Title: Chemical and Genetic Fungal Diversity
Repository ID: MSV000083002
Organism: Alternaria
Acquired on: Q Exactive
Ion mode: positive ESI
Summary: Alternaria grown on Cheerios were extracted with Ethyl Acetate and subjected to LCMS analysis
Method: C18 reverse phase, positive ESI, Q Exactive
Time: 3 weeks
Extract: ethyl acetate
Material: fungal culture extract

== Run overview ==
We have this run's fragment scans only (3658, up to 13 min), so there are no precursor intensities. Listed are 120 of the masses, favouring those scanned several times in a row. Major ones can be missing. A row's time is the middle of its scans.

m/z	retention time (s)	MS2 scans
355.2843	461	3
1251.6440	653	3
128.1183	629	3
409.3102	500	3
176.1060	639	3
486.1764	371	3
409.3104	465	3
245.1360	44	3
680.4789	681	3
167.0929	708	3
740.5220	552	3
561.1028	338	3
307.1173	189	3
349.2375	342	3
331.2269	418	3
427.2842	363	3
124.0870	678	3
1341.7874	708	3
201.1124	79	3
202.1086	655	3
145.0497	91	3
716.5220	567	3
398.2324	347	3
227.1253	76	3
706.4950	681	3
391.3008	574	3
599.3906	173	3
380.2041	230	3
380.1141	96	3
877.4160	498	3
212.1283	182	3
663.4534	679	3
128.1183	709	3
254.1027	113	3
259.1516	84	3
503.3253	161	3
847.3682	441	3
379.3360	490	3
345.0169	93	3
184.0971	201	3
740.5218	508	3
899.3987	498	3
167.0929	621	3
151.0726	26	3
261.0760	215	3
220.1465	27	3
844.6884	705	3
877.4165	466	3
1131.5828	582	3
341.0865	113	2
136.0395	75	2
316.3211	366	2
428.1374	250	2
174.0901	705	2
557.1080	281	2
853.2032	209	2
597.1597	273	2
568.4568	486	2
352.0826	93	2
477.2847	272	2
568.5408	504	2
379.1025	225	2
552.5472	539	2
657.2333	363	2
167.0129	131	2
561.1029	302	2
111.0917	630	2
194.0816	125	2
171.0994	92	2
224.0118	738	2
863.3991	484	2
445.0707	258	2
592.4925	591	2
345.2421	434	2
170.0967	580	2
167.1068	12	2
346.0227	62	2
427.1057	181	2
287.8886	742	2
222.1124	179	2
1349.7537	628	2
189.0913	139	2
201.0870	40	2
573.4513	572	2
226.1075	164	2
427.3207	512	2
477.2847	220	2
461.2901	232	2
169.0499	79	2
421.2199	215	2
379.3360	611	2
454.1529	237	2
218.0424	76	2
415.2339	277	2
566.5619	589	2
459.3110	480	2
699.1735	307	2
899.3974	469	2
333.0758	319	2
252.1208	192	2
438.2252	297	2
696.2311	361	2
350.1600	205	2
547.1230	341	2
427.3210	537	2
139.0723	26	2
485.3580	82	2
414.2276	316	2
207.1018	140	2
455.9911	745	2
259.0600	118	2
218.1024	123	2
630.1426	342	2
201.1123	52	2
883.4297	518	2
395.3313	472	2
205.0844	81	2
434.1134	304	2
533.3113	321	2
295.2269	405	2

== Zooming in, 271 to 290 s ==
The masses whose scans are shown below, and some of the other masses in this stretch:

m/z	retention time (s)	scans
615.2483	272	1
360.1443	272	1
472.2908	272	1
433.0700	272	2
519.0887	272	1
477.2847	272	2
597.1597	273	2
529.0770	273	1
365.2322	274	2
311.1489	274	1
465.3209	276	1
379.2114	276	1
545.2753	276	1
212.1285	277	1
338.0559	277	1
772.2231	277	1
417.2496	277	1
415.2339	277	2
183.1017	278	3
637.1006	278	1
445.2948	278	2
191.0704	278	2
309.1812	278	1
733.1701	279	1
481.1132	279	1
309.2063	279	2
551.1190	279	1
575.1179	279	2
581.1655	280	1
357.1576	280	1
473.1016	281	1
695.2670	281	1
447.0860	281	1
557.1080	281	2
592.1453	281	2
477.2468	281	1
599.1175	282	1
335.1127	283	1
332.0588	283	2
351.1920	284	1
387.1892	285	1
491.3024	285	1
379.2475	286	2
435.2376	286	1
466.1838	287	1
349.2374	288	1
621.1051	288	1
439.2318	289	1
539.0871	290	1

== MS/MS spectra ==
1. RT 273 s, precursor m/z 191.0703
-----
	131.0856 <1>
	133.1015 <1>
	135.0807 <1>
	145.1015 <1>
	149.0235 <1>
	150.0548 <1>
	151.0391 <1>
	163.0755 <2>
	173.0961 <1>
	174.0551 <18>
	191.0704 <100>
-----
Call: Best ion formula, uncertain: C11H11O3+. A better scan would help confirm this.

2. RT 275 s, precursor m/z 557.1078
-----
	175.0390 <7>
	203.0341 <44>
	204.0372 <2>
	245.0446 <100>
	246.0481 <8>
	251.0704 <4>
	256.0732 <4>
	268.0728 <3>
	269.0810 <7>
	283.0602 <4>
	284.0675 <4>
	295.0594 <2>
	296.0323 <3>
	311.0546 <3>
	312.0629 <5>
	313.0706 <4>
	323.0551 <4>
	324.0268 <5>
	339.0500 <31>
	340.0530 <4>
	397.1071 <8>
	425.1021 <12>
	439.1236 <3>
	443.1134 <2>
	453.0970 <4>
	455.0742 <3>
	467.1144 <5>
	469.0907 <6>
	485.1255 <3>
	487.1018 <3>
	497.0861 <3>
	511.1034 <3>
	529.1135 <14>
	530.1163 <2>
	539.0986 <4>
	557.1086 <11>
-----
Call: C30H21O11+; most likely C30H20O11 as [M+H]+. No structure assigned. Estimated probability 0.85.
Assigned peaks: 175.0390 C10H7O3+; 203.0341 C11H7O4+; 245.0446 C13H9O5+; 269.0810 C16H13O4+; 283.0602 C16H11O5+; 323.0551 C18H11O6+; 339.0500 C18H11O7+; 397.1071 C25H17O5+; 425.1021 C26H17O6+; 467.1144 C28H19O7+; 469.0907 C27H17O8+; 529.1135 C29H21O10+; 539.0986 C30H19O10+; 557.1086 C30H21O11+ precursor

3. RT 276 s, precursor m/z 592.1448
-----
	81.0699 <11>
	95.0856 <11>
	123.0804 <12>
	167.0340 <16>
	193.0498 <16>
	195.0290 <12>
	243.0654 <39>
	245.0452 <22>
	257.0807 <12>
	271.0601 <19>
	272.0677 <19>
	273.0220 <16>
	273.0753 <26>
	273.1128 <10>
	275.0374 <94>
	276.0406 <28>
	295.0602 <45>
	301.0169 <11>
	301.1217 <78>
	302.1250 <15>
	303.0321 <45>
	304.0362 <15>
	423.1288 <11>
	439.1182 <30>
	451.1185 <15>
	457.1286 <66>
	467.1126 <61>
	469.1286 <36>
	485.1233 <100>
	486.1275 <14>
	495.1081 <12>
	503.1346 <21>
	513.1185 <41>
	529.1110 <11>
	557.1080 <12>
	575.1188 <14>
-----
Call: Best ion formula, uncertain: C30H26NO12+. Estimated probability 0.76.
Assigned peaks: 81.0699 C6H9+; 95.0856 C7H11+; 123.0804 C8H11O+; 167.0340 C8H7O4+; 193.0498 C10H9O4+; 195.0290 C9H7O5+; 243.0654 C14H11O4+; 245.0452 C13H9O5+; 257.0807 C15H13O4+; 271.0601 C15H11O5+; 272.0677 C15H12O5+•; 273.0753 C15H13O5+; 273.1128 C16H17O4+; 295.0602 C17H11O5+; 301.1217 C21H17O2+; 439.1182 C27H19O6+; 451.1185 C28H19O6+; 457.1286 C27H21O7+; 467.1126 C28H19O7+; 469.1286 C28H21O7+; 485.1233 C28H21O8+; 495.1081 C29H19O8+; 503.1346 C28H23O9+; 513.1185 C29H21O9+; 557.1080 C30H21O11+; 575.1188 C30H23O12+

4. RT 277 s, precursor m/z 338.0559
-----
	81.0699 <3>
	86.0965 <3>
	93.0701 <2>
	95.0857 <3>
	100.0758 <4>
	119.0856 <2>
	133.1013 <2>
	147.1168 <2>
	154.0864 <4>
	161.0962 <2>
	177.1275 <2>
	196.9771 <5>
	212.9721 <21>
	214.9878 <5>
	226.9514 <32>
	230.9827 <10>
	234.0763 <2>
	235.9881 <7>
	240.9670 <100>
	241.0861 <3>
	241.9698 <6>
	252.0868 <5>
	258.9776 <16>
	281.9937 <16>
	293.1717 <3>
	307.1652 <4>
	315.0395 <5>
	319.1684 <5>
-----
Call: Likely inorganic or metal-containing ion. Estimated probability 0.80.

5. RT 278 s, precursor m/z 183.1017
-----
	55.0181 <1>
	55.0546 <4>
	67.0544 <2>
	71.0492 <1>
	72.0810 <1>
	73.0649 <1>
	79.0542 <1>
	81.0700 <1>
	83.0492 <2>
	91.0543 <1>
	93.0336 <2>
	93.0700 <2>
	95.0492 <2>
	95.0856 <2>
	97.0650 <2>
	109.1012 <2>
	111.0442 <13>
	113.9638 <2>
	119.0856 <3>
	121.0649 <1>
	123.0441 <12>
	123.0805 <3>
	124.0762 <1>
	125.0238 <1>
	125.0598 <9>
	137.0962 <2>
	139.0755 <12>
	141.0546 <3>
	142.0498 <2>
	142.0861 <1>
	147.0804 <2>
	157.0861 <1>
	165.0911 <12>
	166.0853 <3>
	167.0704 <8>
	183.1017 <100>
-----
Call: C10H15O3+; most likely C10H14O3 as [M+H]+. No structure assigned. Estimated probability 0.86.
Assigned peaks: 55.0181 C3H3O+; 55.0546 C4H7+; 67.0544 C5H7+; 71.0492 C4H7O+; 73.0649 C4H9O+; 79.0542 C6H7+; 81.0700 C6H9+; 83.0492 C5H7O+; 91.0543 C7H7+; 93.0336 C6H5O+; 93.0700 C7H9+; 95.0492 C6H7O+; 95.0856 C7H11+; 97.0650 C6H9O+; 109.1012 C8H13+; 111.0442 C6H7O2+; 119.0856 C9H11+; 121.0649 C8H9O+; 123.0441 C7H7O2+; 123.0805 C8H11O+; 125.0238 C6H5O3+; 125.0598 C7H9O2+; 137.0962 C9H13O+; 139.0755 C8H11O2+; 141.0546 C7H9O3+; 147.0804 C10H11O+; 157.0861 C8H13O3+; 165.0911 C10H13O2+; 167.0704 C9H11O3+; 183.1017 C10H15O3+ precursor

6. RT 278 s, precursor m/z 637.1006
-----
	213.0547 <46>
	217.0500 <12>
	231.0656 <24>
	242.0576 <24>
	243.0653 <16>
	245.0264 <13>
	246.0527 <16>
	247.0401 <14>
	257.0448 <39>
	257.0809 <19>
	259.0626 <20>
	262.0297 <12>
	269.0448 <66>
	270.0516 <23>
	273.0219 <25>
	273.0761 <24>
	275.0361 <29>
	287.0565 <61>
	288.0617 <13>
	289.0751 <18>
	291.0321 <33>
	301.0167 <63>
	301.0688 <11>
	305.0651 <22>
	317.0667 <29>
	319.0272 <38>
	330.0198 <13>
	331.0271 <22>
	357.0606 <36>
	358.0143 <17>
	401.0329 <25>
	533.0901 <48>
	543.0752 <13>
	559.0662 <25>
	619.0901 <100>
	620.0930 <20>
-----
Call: Best ion formula, uncertain: C31H25O13S+. Estimated probability 0.77.
Assigned peaks: 213.0547 C13H9O3+; 217.0500 C12H9O4+; 231.0656 C13H11O4+; 242.0576 C14H10O4+•; 243.0653 C14H11O4+; 245.0264 C13H9O3S+; 246.0527 C13H10O5+•; 257.0448 C14H9O5+; 257.0809 C15H13O4+; 262.0297 C13H10O4S+•; 269.0448 C15H9O5+; 270.0516 C15H10O5+•; 273.0219 C14H9O4S+; 273.0761 C15H13O5+; 291.0321 C14H11O5S+; 301.0167 C15H9O5S+; 301.0688 C20H13OS+; 305.0651 C15H13O7+; 317.0667 C16H13O7+; 319.0272 C15H11O6S+; 330.0198 C16H10O6S+•; 331.0271 C16H11O6S+; 357.0606 C18H13O8+; 358.0143 C17H10O7S+•; 401.0329 C19H13O8S+; 533.0901 C28H21O9S+; 543.0752 C29H19O9S+; 619.0901 C31H23O12S+

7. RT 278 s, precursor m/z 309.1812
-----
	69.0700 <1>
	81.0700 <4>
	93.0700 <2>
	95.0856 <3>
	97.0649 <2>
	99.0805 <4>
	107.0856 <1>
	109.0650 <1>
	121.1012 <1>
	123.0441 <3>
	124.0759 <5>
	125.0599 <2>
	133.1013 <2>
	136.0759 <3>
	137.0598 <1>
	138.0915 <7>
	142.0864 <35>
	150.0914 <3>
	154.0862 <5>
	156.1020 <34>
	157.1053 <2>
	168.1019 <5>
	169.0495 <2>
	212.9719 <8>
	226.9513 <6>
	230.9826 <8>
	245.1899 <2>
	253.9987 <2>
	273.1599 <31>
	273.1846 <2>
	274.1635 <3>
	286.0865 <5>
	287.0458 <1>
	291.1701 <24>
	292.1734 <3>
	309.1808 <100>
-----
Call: Best ion formula, uncertain: C16H25N2O4+. Estimated probability 0.59.
Assigned peaks: 69.0700 C5H9+; 81.0700 C6H9+; 93.0700 C7H9+; 95.0856 C7H11+; 97.0649 C6H9O+; 99.0805 C6H11O+; 107.0856 C8H11+; 109.0650 C7H9O+; 121.1012 C9H13+; 123.0441 C7H7O2+; 124.0759 C7H10NO+; 125.0599 C7H9O2+; 133.1013 C10H13+; 136.0759 C8H10NO+; 137.0598 C8H9O2+; 138.0915 C8H12NO+; 142.0864 C7H12NO2+; 150.0914 C9H12NO+; 154.0862 C8H12NO2+; 156.1020 C8H14NO2+; 168.1019 C9H14NO2+; 169.0495 C8H9O4+; 273.1599 C16H21N2O2+; 291.1701 C16H23N2O3+; 309.1808 C16H25N2O4+ precursor

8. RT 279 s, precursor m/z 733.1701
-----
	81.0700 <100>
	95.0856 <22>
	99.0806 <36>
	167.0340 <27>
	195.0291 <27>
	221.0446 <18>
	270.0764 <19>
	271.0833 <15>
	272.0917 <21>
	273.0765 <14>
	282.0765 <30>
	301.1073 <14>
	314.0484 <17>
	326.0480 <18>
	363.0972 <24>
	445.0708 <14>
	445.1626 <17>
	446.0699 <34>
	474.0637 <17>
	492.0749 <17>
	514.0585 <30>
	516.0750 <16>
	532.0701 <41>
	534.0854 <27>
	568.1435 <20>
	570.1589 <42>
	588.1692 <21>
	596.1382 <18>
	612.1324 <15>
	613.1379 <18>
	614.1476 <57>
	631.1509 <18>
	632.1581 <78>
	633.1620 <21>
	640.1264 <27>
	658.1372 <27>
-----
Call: Mass differences fit C2H5NO2 to 658.1372. By mass alone: 99.0806 C6H11O+, 95.0856 C7H11+, 81.0700 C6H9+. Candidate ion formulas, none certain: C25H38N2O21P+ 0.11. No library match.

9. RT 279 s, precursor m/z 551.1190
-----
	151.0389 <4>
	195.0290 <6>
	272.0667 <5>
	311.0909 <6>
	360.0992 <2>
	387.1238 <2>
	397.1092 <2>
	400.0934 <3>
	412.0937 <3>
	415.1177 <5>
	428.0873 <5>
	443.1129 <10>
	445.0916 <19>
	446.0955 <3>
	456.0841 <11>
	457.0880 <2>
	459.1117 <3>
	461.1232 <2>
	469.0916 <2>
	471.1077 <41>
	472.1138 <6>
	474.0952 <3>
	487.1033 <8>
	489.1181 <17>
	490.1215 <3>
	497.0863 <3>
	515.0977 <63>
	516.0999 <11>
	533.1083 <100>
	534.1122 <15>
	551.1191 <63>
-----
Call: C28H23O12+; most likely C28H22O12 as [M+H]+. No structure assigned. Estimated probability 0.91.
Assigned peaks: 195.0290 C9H7O5+; 311.0909 C18H15O5+; 415.1177 C25H19O6+; 443.1129 C26H19O7+; 445.0916 C25H17O8+; 456.0841 C26H16O8+•; 471.1077 C27H19O8+; 487.1033 C27H19O9+; 489.1181 C27H21O9+; 515.0977 C28H19O10+; 533.1083 C28H21O11+; 551.1191 C28H23O12+ precursor

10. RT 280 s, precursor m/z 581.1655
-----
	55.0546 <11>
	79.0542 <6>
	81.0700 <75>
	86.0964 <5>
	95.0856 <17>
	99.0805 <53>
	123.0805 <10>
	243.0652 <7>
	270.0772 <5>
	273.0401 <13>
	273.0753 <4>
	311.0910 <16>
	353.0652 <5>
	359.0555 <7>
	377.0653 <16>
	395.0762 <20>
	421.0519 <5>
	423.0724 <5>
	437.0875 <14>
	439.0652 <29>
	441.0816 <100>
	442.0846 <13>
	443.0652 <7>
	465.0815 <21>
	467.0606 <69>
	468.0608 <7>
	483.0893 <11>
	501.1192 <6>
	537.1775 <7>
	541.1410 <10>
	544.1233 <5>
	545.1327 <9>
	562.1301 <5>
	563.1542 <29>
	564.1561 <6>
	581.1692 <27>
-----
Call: Best ion formula, uncertain: C30H29O12+. Estimated probability 0.71.
Assigned peaks: 55.0546 C4H7+; 79.0542 C6H7+; 81.0700 C6H9+; 95.0856 C7H11+; 99.0805 C6H11O+; 123.0805 C8H11O+; 243.0652 C14H11O4+; 273.0401 C14H9O6+; 273.0753 C15H13O5+; 311.0910 C18H15O5+; 353.0652 C19H13O7+; 359.0555 C21H11O6+; 377.0653 C21H13O7+; 395.0762 C21H15O8+; 423.0724 C22H15O9+; 437.0875 C23H17O9+; 439.0652 C22H15O10+; 441.0816 C22H17O10+; 465.0815 C24H17O10+; 467.0606 C23H15O11+; 501.1192 C28H21O9+; 537.1775 C29H29O10+; 563.1542 C30H27O11+; 581.1692 C30H29O12+ precursor

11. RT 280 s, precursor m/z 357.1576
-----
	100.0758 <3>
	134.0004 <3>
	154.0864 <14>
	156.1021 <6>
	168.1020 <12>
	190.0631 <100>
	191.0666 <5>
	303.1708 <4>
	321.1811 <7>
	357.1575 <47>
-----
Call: By mass alone: 156.1021 C8H14NO2+, 154.0864 C8H12NO2+. Candidate ion formulas, none certain: C16H26N2O5P+ 0.37. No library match.

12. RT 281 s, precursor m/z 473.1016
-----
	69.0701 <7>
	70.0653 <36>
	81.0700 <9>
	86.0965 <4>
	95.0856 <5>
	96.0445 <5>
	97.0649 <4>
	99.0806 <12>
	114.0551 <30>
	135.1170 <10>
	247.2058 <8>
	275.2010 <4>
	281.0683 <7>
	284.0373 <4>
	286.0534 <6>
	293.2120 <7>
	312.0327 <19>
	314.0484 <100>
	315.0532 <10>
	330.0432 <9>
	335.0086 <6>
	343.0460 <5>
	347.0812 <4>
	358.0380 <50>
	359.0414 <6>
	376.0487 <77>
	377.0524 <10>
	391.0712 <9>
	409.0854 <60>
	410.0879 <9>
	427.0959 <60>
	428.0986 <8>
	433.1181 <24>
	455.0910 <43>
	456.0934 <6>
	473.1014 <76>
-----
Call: C22H21N2O8S+; most likely C22H20N2O8S as [M+H]+. No structure assigned. Estimated probability 0.79.
Assigned peaks: 69.0701 C5H9+; 70.0653 C4H8N+; 81.0700 C6H9+; 86.0965 C5H12N+; 95.0856 C7H11+; 96.0445 C5H6NO+; 97.0649 C6H9O+; 99.0806 C6H11O+; 114.0551 C5H8NO2+; 135.1170 C10H15+; 284.0373 C15H10NO3S+; 286.0534 C15H12NO3S+; 312.0327 C16H10NO4S+; 314.0484 C16H12NO4S+; 330.0432 C16H12NO5S+; 343.0460 C17H11O8+; 358.0380 C17H12NO6S+; 376.0487 C17H14NO7S+; 409.0854 C21H17N2O5S+; 427.0959 C21H19N2O6S+; 455.0910 C22H19N2O7S+; 473.1014 C22H21N2O8S+ precursor

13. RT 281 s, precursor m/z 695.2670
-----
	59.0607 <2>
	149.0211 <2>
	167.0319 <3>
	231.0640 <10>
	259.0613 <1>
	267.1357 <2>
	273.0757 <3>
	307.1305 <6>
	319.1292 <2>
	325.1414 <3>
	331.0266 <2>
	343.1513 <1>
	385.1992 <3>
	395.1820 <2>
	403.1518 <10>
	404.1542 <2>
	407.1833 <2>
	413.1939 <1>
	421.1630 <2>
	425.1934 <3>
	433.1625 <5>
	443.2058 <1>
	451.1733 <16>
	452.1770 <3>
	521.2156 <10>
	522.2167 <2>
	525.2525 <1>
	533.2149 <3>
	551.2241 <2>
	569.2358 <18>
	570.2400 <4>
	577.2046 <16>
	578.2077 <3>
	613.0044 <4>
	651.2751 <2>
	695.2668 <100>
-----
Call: Best ion formula, uncertain: C35H44NaO13+. Estimated probability 0.84.
Assigned peaks: 149.0211 C6H6NaO3+; 167.0319 C6H8NaO4+; 267.1357 C16H20NaO2+; 273.0757 C15H13O5+; 307.1305 C18H20NaO3+; 325.1414 C18H22NaO4+; 331.0266 C10H12NaO11+; 343.1513 C18H24NaO5+; 385.1992 C21H30NaO5+; 395.1820 C22H28NaO5+; 403.1518 C23H24NaO5+; 407.1833 C23H28NaO5+; 413.1939 C22H30NaO6+; 421.1630 C23H26NaO6+; 425.1934 C23H30NaO6+; 433.1625 C24H26NaO6+; 451.1733 C24H28NaO7+; 533.2149 C29H34NaO8+; 551.2241 C29H36NaO9+; 569.2358 C29H38NaO10+; 577.2046 C30H34NaO10+; 695.2668 C35H44NaO13+ precursor

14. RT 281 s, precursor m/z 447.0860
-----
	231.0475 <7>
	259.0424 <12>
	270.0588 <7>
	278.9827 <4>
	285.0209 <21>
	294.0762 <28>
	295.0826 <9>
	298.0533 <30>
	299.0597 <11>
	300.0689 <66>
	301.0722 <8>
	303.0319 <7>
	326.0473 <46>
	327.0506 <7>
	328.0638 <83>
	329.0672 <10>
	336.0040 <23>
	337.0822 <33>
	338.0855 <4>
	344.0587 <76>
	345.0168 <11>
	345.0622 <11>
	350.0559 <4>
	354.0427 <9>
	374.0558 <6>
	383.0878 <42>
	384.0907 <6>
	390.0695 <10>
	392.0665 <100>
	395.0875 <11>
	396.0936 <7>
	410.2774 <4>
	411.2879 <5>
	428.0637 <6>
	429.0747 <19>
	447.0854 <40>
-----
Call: C20H19N2O8S+; most likely C20H18N2O8S as [M+H]+. No structure assigned. Estimated probability 0.81.
Assigned peaks: 231.0475 C13H11O2S+; 259.0424 C14H11O3S+; 270.0588 C15H12NO2S+; 285.0209 C15H9O4S+; 294.0762 C17H12NO4+; 298.0533 C16H12NO3S+; 299.0597 C13H15O6S+; 300.0689 C16H14NO3S+; 303.0319 C15H11O5S+; 326.0473 C17H12NO4S+; 328.0638 C17H14NO4S+; 336.0040 C13H8N2O7S+•; 337.0822 C18H13N2O5+; 344.0587 C17H14NO5S+; 345.0168 C15H9N2O6S+; 354.0427 C18H12NO5S+; 383.0878 C19H15N2O7+; 392.0665 C17H16N2O7S+•; 395.0875 C20H15N2O7+; 429.0747 C20H17N2O7S+; 447.0854 C20H19N2O8S+ precursor

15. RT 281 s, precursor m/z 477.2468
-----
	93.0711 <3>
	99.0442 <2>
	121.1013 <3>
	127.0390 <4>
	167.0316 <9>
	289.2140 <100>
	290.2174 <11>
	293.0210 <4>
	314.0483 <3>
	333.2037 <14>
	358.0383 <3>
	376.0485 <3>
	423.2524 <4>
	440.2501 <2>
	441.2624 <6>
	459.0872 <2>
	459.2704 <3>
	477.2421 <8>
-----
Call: C24H38NaO8+; most likely C24H38O8 as [M+Na]+. No structure assigned. Estimated probability 0.96.
Assigned peaks: 167.0316 C6H8NaO4+; 289.2140 C17H30NaO2+; 333.2037 C18H30NaO4+; 477.2421 C24H38NaO8+ precursor

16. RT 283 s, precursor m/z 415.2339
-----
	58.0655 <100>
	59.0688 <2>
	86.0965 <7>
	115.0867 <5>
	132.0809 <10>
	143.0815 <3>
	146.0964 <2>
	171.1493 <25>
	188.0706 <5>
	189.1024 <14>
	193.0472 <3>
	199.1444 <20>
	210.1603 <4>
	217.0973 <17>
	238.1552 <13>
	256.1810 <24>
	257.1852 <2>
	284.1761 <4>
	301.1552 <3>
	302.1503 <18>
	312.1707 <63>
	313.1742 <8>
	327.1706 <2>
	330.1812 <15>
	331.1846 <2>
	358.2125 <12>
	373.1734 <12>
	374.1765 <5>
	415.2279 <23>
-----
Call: Neutral formula C22H30N4O4 ([M+H]+); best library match Tentoxin, SMILES CC(C)CC1NC(=O)C(C)N(C)C(=O)CNC(=O)C(=Cc2ccccc2)N(C)C1=O. No standard was run, so an isomer is possible.
Assigned peaks: 58.0655 C3H8N+; 86.0965 C5H12N+; 115.0867 C5H11N2O+; 132.0809 C9H10N+; 143.0815 C6H11N2O2+; 146.0964 C10H12N+; 171.1493 C9H19N2O+; 188.0706 C11H10NO2+; 189.1024 C11H13N2O+; 199.1444 C10H19N2O2+; 210.1603 C11H20N3O+; 217.0973 C12H13N2O2+; 238.1552 C12H20N3O2+; 256.1810 C16H22N3+; 284.1761 C17H22N3O+; 301.1552 C17H21N2O3+; 302.1503 C16H20N3O3+; 312.1707 C18H22N3O2+; 327.1706 C19H23N2O3+; 330.1812 C18H24N3O3+; 358.2125 C20H28N3O3+

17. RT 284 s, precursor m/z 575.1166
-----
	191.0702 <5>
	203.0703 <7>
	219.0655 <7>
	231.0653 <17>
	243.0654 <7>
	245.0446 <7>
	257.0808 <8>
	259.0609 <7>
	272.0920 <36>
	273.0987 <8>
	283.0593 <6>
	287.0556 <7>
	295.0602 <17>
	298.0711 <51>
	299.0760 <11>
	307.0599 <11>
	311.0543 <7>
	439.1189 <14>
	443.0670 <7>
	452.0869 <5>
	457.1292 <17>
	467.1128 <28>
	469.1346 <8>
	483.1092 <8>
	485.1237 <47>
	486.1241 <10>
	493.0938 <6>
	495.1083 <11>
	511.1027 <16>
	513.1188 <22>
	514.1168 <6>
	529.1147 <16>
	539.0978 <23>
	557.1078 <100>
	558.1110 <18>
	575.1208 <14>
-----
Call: C30H23O12+; most likely C30H22O12 as [M+H]+. No structure assigned. Estimated probability 0.96.
Assigned peaks: 191.0702 C11H11O3+; 203.0703 C12H11O3+; 219.0655 C12H11O4+; 231.0653 C13H11O4+; 243.0654 C14H11O4+; 245.0446 C13H9O5+; 257.0808 C15H13O4+; 259.0609 C14H11O5+; 283.0593 C16H11O5+; 287.0556 C15H11O6+; 295.0602 C17H11O5+; 307.0599 C18H11O5+; 311.0543 C17H11O6+; 439.1189 C27H19O6+; 457.1292 C27H21O7+; 467.1128 C28H19O7+; 483.1092 C28H19O8+; 485.1237 C28H21O8+; 493.0938 C29H17O8+; 495.1083 C29H19O8+; 511.1027 C29H19O9+; 513.1188 C29H21O9+; 529.1147 C29H21O10+; 539.0978 C30H19O10+; 557.1078 C30H21O11+; 575.1208 C30H23O12+ precursor

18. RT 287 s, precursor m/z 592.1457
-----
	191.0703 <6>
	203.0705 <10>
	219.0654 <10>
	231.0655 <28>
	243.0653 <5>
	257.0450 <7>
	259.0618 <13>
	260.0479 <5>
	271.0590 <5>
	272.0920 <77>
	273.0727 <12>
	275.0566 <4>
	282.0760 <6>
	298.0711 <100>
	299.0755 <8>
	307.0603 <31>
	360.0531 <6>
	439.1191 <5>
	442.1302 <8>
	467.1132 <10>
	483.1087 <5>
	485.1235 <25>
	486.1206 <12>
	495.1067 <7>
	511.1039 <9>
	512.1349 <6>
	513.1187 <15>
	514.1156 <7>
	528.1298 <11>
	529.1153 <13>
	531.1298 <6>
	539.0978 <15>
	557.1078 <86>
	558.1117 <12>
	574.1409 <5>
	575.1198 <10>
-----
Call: Composition C30H26NO12+; not identified further. Estimated probability 0.97.
Assigned peaks: 191.0703 C11H11O3+; 203.0705 C12H11O3+; 219.0654 C12H11O4+; 231.0655 C13H11O4+; 243.0653 C14H11O4+; 257.0450 C14H9O5+; 272.0920 C15H14NO4+; 282.0760 C16H12NO4+; 298.0711 C16H12NO5+; 307.0603 C18H11O5+; 439.1191 C27H19O6+; 442.1302 C26H20NO6+; 467.1132 C28H19O7+; 483.1087 C28H19O8+; 485.1235 C28H21O8+; 495.1067 C29H19O8+; 511.1039 C29H19O9+; 512.1349 C29H22NO8+; 513.1187 C29H21O9+; 528.1298 C29H22NO9+; 531.1298 C29H23O10+; 539.0978 C30H19O10+; 557.1078 C30H21O11+; 575.1198 C30H23O12+

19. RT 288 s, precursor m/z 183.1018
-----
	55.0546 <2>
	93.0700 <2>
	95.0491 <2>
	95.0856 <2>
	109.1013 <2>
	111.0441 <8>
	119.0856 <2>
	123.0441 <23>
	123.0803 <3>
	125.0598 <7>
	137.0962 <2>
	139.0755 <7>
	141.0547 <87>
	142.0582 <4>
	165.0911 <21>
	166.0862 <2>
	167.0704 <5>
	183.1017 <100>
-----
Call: Level 3: related to the [M+H]+ ion of 2-Methyl-5-(prop-1-en-2-yl)cyclohex-3-enone, C=C(C)C1C=CC(C)C(=O)C1, with +O2 (+31.9898 Da). Formula C10H14O3, [M+H]+. The formula is firmer than the structure.
Assigned peaks: 93.0700 C7H9+; 95.0491 C6H7O+; 95.0856 C7H11+; 109.1013 C8H13+; 123.0441 C7H7O2+; 123.0803 C8H11O+; 125.0598 C7H9O2+; 139.0755 C8H11O2+; 141.0547 C7H9O3+; 165.0911 C10H13O2+; 183.1017 C10H15O3+ precursor

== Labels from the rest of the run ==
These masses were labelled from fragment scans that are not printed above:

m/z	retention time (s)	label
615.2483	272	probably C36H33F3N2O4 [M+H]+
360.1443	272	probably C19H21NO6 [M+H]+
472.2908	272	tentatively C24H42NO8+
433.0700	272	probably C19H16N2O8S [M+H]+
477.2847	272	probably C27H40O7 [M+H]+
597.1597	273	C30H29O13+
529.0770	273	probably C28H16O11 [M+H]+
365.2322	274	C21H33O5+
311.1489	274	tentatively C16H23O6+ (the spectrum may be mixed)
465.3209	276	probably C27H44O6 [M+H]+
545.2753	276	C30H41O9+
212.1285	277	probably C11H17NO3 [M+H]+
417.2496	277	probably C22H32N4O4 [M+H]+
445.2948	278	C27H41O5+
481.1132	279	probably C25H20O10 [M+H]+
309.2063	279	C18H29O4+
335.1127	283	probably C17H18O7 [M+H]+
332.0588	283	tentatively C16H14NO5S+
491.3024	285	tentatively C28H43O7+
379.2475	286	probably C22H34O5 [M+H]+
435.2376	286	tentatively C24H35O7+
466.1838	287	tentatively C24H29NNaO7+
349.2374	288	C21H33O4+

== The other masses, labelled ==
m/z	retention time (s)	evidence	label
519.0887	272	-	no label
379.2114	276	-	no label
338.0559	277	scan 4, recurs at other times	probably an inorganic or metal-containing ion (perhaps background, or a peak's tail)
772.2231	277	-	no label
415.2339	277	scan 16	putatively Tentoxin or an isomer, C22H30N4O4 [M+H]+
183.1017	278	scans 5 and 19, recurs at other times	probably C10H14O3 [M+H]+ (perhaps background, or a peak's tail)
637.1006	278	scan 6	tentatively C31H25O13S+
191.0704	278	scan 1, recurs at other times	tentatively C11H11O3+ (perhaps background, or a peak's tail)
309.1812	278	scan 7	tentatively C16H25N2O4+
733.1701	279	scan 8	no label
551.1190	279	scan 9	probably C28H22O12 [M+H]+
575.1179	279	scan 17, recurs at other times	probably C30H22O12 [M+H]+ (perhaps background, or a peak's tail)
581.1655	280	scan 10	tentatively C30H29O12+
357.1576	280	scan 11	no label
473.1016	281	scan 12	probably C22H20N2O8S [M+H]+
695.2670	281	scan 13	tentatively C35H44NaO13+
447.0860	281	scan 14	probably C20H18N2O8S [M+H]+
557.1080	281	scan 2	probably C30H20O11 [M+H]+
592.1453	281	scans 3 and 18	tentatively C30H26NO12+
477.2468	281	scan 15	probably C24H38O8 [M+Na]+
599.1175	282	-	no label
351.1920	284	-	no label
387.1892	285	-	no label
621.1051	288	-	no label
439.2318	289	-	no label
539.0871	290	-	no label